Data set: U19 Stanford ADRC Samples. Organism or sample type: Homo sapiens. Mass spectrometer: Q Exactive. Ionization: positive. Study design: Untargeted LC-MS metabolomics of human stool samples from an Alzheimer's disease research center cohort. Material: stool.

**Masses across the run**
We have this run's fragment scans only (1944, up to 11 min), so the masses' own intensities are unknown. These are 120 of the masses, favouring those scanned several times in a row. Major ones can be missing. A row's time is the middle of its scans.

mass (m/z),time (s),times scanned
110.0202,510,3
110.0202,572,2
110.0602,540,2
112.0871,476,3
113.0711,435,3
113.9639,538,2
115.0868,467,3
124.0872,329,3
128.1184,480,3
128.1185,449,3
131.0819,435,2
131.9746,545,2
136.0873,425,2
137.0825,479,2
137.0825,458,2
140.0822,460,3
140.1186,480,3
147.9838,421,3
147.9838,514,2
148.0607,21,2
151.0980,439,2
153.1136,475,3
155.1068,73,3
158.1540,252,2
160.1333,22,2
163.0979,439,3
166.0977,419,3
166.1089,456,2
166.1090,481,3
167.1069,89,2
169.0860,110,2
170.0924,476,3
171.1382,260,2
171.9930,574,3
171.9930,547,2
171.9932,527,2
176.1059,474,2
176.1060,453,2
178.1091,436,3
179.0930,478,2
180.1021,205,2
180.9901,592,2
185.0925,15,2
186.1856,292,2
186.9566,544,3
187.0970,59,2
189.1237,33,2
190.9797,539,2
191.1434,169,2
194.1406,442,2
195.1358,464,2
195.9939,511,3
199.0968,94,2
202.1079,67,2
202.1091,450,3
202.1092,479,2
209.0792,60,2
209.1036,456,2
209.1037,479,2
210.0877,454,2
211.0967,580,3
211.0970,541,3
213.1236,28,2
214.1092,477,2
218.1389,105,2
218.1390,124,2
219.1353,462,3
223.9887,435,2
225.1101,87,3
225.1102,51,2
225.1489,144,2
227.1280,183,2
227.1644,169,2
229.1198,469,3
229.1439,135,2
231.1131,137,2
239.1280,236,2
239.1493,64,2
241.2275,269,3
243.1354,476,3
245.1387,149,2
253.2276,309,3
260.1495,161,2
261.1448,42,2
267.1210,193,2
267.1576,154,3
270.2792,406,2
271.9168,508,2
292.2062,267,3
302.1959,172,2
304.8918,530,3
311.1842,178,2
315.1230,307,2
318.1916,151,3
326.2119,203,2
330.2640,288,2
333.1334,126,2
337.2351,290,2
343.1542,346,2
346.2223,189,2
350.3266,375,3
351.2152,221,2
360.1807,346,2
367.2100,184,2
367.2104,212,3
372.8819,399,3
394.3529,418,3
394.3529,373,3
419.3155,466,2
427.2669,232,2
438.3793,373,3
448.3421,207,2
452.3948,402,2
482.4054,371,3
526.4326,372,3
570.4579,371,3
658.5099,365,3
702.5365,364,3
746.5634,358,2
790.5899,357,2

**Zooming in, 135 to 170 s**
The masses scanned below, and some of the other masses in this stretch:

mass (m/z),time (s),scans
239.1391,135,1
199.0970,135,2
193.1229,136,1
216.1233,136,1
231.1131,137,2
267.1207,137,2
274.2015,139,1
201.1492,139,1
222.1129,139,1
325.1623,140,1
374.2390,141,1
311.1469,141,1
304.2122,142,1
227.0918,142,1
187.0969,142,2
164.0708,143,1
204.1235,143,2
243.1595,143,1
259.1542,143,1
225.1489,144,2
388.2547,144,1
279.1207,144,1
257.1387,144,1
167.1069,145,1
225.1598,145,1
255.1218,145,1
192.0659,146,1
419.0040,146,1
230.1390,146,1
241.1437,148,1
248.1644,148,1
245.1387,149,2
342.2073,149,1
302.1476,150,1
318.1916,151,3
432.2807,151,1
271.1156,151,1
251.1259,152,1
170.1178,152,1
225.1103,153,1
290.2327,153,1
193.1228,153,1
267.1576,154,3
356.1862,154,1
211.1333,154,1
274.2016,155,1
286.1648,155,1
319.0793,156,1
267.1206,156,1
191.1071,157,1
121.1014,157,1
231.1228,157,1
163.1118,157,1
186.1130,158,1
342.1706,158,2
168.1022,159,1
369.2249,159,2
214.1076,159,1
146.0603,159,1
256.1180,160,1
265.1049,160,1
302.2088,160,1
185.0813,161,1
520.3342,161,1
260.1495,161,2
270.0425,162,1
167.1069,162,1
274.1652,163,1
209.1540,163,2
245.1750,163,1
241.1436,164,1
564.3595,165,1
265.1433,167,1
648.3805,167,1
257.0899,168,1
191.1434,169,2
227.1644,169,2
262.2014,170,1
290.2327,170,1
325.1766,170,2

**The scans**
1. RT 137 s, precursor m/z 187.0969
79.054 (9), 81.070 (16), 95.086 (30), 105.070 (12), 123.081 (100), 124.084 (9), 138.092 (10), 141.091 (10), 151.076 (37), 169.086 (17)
The ion is C9H15O4+.
Peak assignments: 79.054 = C6H7+; 81.070 = C6H9+; 95.086 = C7H11+ (loss of C2H4O4); 105.070 = C8H9+; 123.081 = C8H11O+ (loss of CH2O2 + H2O); 141.091 = C8H13O2+ (loss of CH2O2); 151.076 = C9H11O2+ (loss of 2 H2O); 169.086 = C9H13O3+ (loss of H2O)

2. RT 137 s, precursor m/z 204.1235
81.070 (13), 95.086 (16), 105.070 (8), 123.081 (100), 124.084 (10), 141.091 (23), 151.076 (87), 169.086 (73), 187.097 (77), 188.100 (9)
The ion is C9H18NO4+.
Peak assignments: 81.070 = C6H9+; 95.086 = C7H11+; 105.070 = C8H9+; 123.081 = C8H11O+; 141.091 = C8H13O2+ (loss of CH5NO2); 151.076 = C9H11O2+ (loss of 2 H2O + NH3); 169.086 = C9H13O3+ (loss of H2O + NH3); 187.097 = C9H15O4+ (loss of NH3)

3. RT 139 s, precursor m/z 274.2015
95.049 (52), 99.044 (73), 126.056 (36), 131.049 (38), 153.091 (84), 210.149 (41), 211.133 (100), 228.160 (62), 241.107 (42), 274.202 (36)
Ion formula probably C14H28NO4+.
Peak assignments: 95.049 = C6H7O+; 99.044 = C5H7O2+; 126.056 = C6H8NO2+; 131.049 = C9H7O+; 210.149 = C12H20NO2+; 211.133 = C12H19O3+; 228.160 = C12H22NO3+ (loss of C2H6O); 274.202 = precursor

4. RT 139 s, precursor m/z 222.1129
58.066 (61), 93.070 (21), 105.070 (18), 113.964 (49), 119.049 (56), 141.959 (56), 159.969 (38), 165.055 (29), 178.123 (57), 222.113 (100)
The ion is C12H16NO3+.
Peak assignments: 58.066 = C3H8N+; 93.070 = C7H9+; 105.070 = C8H9+; 119.049 = C8H7O+; 165.055 = C9H9O3+ (loss of C3H7N); 178.123 = C11H16NO+ (loss of CO2); 222.113 = precursor

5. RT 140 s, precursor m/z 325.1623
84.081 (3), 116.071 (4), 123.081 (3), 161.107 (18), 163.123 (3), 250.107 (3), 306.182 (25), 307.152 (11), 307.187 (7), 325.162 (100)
Neutral losses: H2O to 307.152. Small ions: 163.123 C10H15N2+, 161.107 C10H13N2+, 123.081 C8H11O+, 116.071 C5H10NO2+, 84.081 C5H10N+.

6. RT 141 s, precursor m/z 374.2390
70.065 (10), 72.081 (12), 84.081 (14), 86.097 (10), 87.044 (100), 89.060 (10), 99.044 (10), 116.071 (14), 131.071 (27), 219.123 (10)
Small ions: 131.071 C6H11O3+, 116.071 C5H10NO2+, 99.044 C5H7O2+, 89.060 C4H9O2+, 87.044 C4H7O2+, 86.097 C5H12N+, 84.081 C5H10N+, 72.081 C4H10N+, 70.065 C4H8N+.

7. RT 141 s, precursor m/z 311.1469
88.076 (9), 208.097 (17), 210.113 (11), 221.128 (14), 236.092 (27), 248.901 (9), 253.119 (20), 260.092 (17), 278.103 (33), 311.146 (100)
Small ions: 88.076 C4H10NO+.

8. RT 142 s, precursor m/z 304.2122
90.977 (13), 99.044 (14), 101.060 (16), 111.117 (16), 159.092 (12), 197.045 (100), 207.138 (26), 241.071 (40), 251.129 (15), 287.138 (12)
Ion formula probably C15H30NO5+. This scan alone may not settle the call. Some main peaks are unassigned, so the spectrum may be mixed.

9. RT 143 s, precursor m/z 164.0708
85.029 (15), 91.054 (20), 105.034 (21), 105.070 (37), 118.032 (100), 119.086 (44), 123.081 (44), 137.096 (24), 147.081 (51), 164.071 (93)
Ion formula probably C9H10NO2+. Possibly formed in the source.

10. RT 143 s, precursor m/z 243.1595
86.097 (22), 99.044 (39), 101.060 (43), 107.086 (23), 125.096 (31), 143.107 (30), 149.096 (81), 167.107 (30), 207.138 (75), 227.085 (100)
Neutral losses: 2 H2O to 207.138. Small ions: 143.107 C8H15O2+, 125.096 C8H13O+, 107.086 C8H11+, 101.060 C5H9O2+, 99.044 C5H7O2+, 86.097 C5H12N+. Often a marker: 86.097 (leucine or isoleucine immonium); isomers are possible.

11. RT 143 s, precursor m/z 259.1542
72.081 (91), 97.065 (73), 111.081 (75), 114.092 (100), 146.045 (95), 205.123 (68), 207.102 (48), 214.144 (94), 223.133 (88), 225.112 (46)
The ion is C13H23O5+. This scan alone may not settle the call.
Peak assignments: 97.065 = C6H9O+; 111.081 = C7H11O+; 205.123 = C13H17O2+ (loss of 3 H2O); 207.102 = C12H15O3+; 223.133 = C13H19O3+ (loss of 2 H2O); 225.112 = C12H17O4+

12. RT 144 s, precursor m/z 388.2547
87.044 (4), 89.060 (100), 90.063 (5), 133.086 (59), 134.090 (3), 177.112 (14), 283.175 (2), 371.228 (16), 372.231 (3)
[M+NH4]+ of C16H34O9, probably Octaethylene glycol, OCCOCCOCCOCCOCCOCCOCCOCCO. Likely class: Organooxygen compounds.
Chance of each structure for C16H34O9 [M+NH4]+: Octaethylene glycol, OCCOCCOCCOCCOCCOCCOCCOCCO, p=0.90; none of these, p=0.10
Peak assignments: 87.044 = C4H7O2+; 89.060 = C4H9O2+ from *CCOCCO; 133.086 = C6H13O3+ from *CCOCCOCCO; 177.112 = C8H17O4+ from *CCOCCOCCOCCO; 371.228 = C16H35O9+ (loss of NH3)

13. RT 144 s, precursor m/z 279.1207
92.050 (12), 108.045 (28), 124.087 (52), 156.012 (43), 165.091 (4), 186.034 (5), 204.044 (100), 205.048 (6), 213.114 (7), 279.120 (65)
Ion formula probably C13H20NaO5+. Another ion of the same compound would help confirm this.

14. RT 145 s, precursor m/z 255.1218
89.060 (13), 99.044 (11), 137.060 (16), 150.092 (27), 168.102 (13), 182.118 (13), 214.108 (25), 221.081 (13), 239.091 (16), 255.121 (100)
Small ions: 150.092 C9H12NO+, 137.060 C8H9O2+, 99.044 C5H7O2+, 89.060 C4H9O2+. Often a marker: 89.060 (polyethylene glycol unit); isomers are possible.

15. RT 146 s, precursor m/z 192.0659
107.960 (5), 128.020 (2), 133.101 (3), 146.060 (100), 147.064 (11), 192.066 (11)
Tentatively 5-hydroxyindole-3-acetic acid, O=C(O)Cc1c[nH]c2ccc(O)cc12 (C10H9NO3, [M+H]+). Likely class: Indoles and derivatives.
Chance of each structure for C10H9NO3 [M+H]+: 5-hydroxyindole-3-acetic acid, O=C(O)Cc1c[nH]c2ccc(O)cc12, p=0.56; (2-oxo-2,3-dihydro-1H-indol-3-yl)acetic acid, O=C(O)CC1C(O)=Nc2ccccc21, p=0.07; none of these, p=0.37
Peak assignments: 146.060 = C9H8NO+ (loss of CH2O2); 192.066 = precursor

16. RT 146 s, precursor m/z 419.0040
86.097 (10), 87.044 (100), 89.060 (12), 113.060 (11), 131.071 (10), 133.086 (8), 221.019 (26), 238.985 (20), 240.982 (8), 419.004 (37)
Small ions: 133.086 C6H13O3+, 131.071 C6H11O3+, 113.060 C6H9O2+, 89.060 C4H9O2+, 87.044 C4H7O2+, 86.097 C5H12N+.

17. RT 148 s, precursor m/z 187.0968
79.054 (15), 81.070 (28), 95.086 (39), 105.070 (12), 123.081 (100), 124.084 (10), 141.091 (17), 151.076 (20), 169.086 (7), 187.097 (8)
The ion is C9H15O4+.
Peak assignments: 79.054 = C6H7+; 81.070 = C6H9+; 95.086 = C7H11+ (loss of C2H4O4); 105.070 = C8H9+; 123.081 = C8H11O+ (loss of CH2O2 + H2O); 141.091 = C8H13O2+ (loss of CH2O2); 151.076 = C9H11O2+ (loss of 2 H2O); 169.086 = C9H13O3+ (loss of H2O); 187.097 = precursor

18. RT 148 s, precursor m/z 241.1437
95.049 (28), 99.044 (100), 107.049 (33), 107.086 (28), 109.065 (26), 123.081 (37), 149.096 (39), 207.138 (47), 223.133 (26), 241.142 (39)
The ion is C13H21O4+.
Peak assignments: 95.049 = C6H7O+; 99.044 = C5H7O2+; 107.049 = C7H7O+; 107.086 = C8H11+; 109.065 = C7H9O+; 123.081 = C8H11O+; 149.096 = C10H13O+ (loss of C3H8O3); 223.133 = C13H19O3+ (loss of H2O); 241.142 = precursor

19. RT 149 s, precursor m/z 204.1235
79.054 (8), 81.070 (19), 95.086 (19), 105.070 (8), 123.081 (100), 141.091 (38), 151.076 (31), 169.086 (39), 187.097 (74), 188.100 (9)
The ion is C9H18NO4+.
Peak assignments: 79.054 = C6H7+; 81.070 = C6H9+; 95.086 = C7H11+; 105.070 = C8H9+; 123.081 = C8H11O+; 141.091 = C8H13O2+ (loss of CH5NO2); 151.076 = C9H11O2+ (loss of 2 H2O + NH3); 169.086 = C9H13O3+ (loss of H2O + NH3); 187.097 = C9H15O4+ (loss of NH3)

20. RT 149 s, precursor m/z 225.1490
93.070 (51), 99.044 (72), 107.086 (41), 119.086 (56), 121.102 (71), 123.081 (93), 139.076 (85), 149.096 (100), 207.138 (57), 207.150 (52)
The ion is C13H21O3+.
Peak assignments: 93.070 = C7H9+; 99.044 = C5H7O2+; 107.086 = C8H11+; 119.086 = C9H11+; 121.102 = C9H13+; 123.081 = C8H11O+; 139.076 = C8H11O2+ (loss of C5H10O); 149.096 = C10H13O+ (loss of C3H8O2); 207.138 = C13H19O2+ (loss of H2O)

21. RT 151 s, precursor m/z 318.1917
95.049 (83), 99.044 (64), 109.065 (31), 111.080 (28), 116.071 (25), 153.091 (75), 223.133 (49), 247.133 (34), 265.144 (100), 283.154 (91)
The ion is C15H28NO6+.
Peak assignments: 95.049 = C6H7O+; 99.044 = C5H7O2+; 109.065 = C7H9O+; 111.080 = C7H11O+; 153.091 = C9H13O2+; 223.133 = C13H19O3+; 247.133 = C15H19O3+; 265.144 = C15H21O4+ (loss of 2 H2O + NH3); 283.154 = C15H23O5+ (loss of H2O + NH3)

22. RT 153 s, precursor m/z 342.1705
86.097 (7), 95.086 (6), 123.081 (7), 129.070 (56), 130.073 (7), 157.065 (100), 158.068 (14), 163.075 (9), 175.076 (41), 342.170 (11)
The ion is C20H24NO4+.
Peak assignments: 86.097 = C5H12N+; 95.086 = C7H11+; 123.081 = C8H11O+; 129.070 = C10H9+; 157.065 = C11H9O+; 163.075 = C10H11O2+; 175.076 = C11H11O2+; 342.170 = precursor

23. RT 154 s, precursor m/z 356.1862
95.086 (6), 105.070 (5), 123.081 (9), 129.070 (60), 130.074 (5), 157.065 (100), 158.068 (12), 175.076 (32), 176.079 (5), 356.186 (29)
The ion is C21H26NO4+.
Peak assignments: 95.086 = C7H11+; 105.070 = C8H9+; 123.081 = C8H11O+; 129.070 = C10H9+; 157.065 = C11H9O+; 175.076 = C11H11O2+; 356.186 = precursor

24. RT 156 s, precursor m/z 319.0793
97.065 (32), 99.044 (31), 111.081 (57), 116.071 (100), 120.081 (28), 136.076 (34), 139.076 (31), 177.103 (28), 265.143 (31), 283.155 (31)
Small ions: 139.076 C8H11O2+, 136.076 C8H10NO+, 116.071 C5H10NO2+, 111.081 C7H11O+, 99.044 C5H7O2+, 97.065 C6H9O+. Often a marker: 136.076 (tyrosine immonium); isomers are possible.

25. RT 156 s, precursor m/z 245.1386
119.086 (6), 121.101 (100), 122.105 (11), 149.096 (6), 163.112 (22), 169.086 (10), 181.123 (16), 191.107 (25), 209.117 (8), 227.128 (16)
Ion C12H21O5+, likely [M+H]+ of C12H20O5; structure open.
Peak assignments: 119.086 = C9H11+; 121.101 = C9H13+; 149.096 = C10H13O+; 163.112 = C11H15O+; 169.086 = C9H13O3+ (loss of C3H8O2); 181.123 = C11H17O2+ (loss of CH2O2 + H2O); 191.107 = C12H15O2+ (loss of 3 H2O); 209.117 = C12H17O3+ (loss of 2 H2O); 227.128 = C12H19O4+ (loss of H2O)

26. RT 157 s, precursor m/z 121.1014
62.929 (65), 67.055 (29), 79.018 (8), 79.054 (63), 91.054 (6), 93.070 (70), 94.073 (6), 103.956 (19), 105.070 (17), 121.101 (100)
The ion is C9H13+. This scan alone may not settle the call.
Chance of each structure for C9H14O [M+H-H2O]+: cyclonona-2,6-dien-1-ol, OC1C=CCCC=CCC1, p=0.05; nona-3,5,7-trien-2-ol, CC=CC=CC=CC(C)O, p=0.03; none of these, p=0.92
Peak assignments: 67.055 = C5H7+ (loss of C4H6); 79.054 = C6H7+ (loss of C3H6); 91.054 = C7H7+ (loss of C2H6); 93.070 = C7H9+ (loss of C2H4); 105.070 = C8H9+ (loss of CH4); 121.101 = precursor

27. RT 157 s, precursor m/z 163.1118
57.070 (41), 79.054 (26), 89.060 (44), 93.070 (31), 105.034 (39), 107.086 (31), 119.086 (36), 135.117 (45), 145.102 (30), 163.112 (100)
The ion is C11H15O+.
Peak assignments: 57.070 = C4H9+; 79.054 = C6H7+ (loss of C5H8O); 93.070 = C7H9+ (loss of C4H6O); 105.034 = C7H5O+ (loss of C4H10); 107.086 = C8H11+ (loss of C3H4O); 119.086 = C9H11+ (loss of C2H4O); 135.117 = C10H15+ (loss of CO); 145.102 = C11H13+ (loss of H2O); 163.112 = precursor

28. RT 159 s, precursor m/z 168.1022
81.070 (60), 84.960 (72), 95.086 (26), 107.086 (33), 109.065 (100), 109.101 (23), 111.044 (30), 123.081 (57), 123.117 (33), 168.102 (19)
The ion is C9H14NO2+.
Peak assignments: 81.070 = C6H9+ (loss of C3H5NO2); 95.086 = C7H11+ (loss of C2H3NO2); 107.086 = C8H11+ (loss of CH3NO2); 109.065 = C7H9O+ (loss of C2H5NO); 109.101 = C8H13+ (loss of CHNO2); 111.044 = C6H7O2+ (loss of C3H7N); 123.081 = C8H11O+ (loss of CH3NO); 168.102 = precursor

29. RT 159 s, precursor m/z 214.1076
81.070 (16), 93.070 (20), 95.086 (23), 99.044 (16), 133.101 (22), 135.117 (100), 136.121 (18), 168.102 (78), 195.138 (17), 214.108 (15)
Ion C10H16NO4+, likely [M+H]+ of C10H15NO4; structure open.
Chance of each structure for C10H15NO4 [M+H]+: kainic acid, C=C(C)C1CNC(C(=O)O)C1CC(=O)O, p=0.27; CC1(C)OC(=O)CC2C(C(=O)O)NCC21, p=0.04; none of these, p=0.69
Peak assignments: 81.070 = C6H9+; 93.070 = C7H9+; 95.086 = C7H11+; 99.044 = C5H7O2+; 168.102 = C9H14NO2+ (loss of CH2O2); 214.108 = precursor

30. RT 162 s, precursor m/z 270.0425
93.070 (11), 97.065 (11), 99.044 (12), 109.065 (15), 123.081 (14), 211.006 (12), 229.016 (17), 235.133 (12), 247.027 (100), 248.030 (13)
Small ions: 123.081 C8H11O+, 109.065 C7H9O+, 99.044 C5H7O2+, 97.065 C6H9O+, 93.070 C7H9+.

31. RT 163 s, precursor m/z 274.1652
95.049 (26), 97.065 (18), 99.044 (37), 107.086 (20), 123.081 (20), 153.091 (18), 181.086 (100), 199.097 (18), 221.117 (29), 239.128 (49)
The ion is C13H24NO5+.
Peak assignments: 95.049 = C6H7O+; 97.065 = C6H9O+; 99.044 = C5H7O2+; 107.086 = C8H11+; 123.081 = C8H11O+; 153.091 = C9H13O2+; 181.086 = C10H13O3+; 199.097 = C10H15O4+ (loss of C3H9NO); 221.117 = C13H17O3+ (loss of 2 H2O + NH3); 239.128 = C13H19O4+ (loss of H2O + NH3)

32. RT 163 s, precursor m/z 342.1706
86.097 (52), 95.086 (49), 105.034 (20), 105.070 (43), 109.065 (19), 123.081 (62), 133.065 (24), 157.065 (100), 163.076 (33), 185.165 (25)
The ion is C20H24NO4+.
Peak assignments: 95.086 = C7H11+; 105.034 = C7H5O+; 105.070 = C8H9+; 109.065 = C7H9O+; 123.081 = C8H11O+; 133.065 = C9H9O+; 157.065 = C11H9O+; 163.076 = C10H11O2+

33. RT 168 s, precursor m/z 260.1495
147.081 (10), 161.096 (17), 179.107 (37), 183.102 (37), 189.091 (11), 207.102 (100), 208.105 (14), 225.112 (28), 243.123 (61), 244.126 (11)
Ion C12H22NO5+, likely [M+NH4]+ of C12H18O5; structure open.
Peak assignments: 147.081 = C10H11O+; 161.096 = C11H13O+; 179.107 = C11H15O2+; 183.102 = C10H15O3+ (loss of C2H7NO2); 189.091 = C12H13O2+; 207.102 = C12H15O3+ (loss of 2 H2O + NH3); 225.112 = C12H17O4+ (loss of H2O + NH3); 243.123 = C12H19O5+ (loss of NH3)

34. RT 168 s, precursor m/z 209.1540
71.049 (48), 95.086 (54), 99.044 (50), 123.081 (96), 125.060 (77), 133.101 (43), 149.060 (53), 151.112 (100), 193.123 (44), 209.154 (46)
The ion is C13H21O2+.
Peak assignments: 71.049 = C4H7O+; 95.086 = C7H11+; 99.044 = C5H7O2+; 123.081 = C8H11O+ (loss of C5H10O); 125.060 = C7H9O2+ (loss of C6H12); 133.101 = C10H13+ (loss of C3H8O2); 151.112 = C10H15O+ (loss of C3H6O); 193.123 = C12H17O2+ (loss of CH4); 209.154 = precursor

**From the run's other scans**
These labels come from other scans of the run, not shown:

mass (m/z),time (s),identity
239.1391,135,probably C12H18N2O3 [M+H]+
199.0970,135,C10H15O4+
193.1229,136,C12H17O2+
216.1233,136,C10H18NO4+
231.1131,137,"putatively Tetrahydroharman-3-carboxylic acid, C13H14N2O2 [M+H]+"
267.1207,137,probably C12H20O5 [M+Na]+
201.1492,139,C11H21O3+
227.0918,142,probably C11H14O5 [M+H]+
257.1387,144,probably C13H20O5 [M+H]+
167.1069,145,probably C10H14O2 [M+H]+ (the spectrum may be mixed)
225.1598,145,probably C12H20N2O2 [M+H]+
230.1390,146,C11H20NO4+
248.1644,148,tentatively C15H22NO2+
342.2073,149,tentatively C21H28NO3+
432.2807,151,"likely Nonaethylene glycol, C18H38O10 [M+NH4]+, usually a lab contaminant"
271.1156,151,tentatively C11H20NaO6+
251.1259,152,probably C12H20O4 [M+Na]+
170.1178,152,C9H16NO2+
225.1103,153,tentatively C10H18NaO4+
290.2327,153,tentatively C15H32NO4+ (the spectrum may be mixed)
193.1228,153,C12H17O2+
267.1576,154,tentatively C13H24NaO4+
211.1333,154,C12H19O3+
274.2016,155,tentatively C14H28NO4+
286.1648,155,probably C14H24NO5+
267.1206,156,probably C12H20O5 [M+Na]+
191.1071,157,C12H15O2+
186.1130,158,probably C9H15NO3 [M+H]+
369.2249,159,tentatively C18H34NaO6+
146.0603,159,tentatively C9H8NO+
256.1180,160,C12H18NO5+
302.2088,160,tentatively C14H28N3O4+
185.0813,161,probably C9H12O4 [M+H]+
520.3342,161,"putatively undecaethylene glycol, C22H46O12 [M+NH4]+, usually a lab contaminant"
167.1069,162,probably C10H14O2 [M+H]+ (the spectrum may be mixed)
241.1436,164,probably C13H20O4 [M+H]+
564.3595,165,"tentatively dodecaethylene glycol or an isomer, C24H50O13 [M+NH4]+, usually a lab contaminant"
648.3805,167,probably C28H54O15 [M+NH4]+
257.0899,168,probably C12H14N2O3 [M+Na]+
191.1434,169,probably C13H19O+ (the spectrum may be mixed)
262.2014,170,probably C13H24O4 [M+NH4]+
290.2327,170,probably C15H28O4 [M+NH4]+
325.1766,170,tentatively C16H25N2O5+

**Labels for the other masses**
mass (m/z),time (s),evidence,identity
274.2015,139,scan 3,tentatively C14H28NO4+
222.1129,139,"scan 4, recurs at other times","C12H16NO3+ (perhaps background, or a peak's tail)"
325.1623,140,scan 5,no label
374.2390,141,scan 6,no label
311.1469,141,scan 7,no label
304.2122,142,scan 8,tentatively C15H30NO5+ (the spectrum may be mixed)
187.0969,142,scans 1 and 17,C9H15O4+
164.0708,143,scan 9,tentatively C9H10NO2+
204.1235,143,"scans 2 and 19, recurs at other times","C9H18NO4+ (perhaps background, or a peak's tail)"
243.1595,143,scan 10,no label
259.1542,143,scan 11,probably C13H23O5+
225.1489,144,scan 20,C13H21O3+
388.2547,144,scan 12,"likely Octaethylene glycol, C16H34O9 [M+NH4]+, usually a lab contaminant"
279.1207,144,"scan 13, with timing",probably [M+Na]+ of the molecule that gives 257.1387 (C13H20O5)
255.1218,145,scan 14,no label
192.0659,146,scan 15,"tentatively 5-hydroxyindole-3-acetic acid, C10H9NO3 [M+H]+"
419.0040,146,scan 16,no label
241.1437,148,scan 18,C13H21O4+
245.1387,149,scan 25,probably C12H20O5 [M+H]+
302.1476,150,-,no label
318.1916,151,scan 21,C15H28NO6+
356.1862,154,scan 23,C21H26NO4+
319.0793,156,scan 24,no label
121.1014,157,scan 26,probably C9H13+
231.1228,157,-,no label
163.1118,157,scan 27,C11H15O+
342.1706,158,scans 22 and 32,C20H24NO4+
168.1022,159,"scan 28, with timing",probably [M+H-H2O]+ of the molecule that gives 186.1130 (C9H15NO3)
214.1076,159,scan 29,probably C10H15NO4 [M+H]+
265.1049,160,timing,probably [M+Na]+ of the molecule that gives 260.1495 (C12H18O5)
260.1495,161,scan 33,probably C12H18O5 [M+NH4]+
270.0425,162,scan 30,no label
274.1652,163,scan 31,C13H24NO5+
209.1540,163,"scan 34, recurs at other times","C13H21O2+ (perhaps background, or a peak's tail)"
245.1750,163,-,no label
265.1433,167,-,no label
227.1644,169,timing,probably [M+H-H2O]+ of the molecule that gives 262.2014 (C13H24O4)

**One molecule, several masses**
- At 144 s, 2 masses probably come from one molecule, C13H20O5: 257.1387 [M+H]+ and 279.1207 [M+Na]+.
- At 158 s, 2 masses probably come from one molecule, C9H15NO3: 186.1130 [M+H]+ and 168.1022 [M+H-H2O]+.
- At 161 s, 2 masses probably come from one molecule, C12H18O5: 260.1495 [M+NH4]+ and 265.1049 [M+Na]+.
- At 170 s, 2 masses probably come from one molecule, C13H24O4: 262.2014 [M+NH4]+ and 227.1644 [M+H-H2O]+.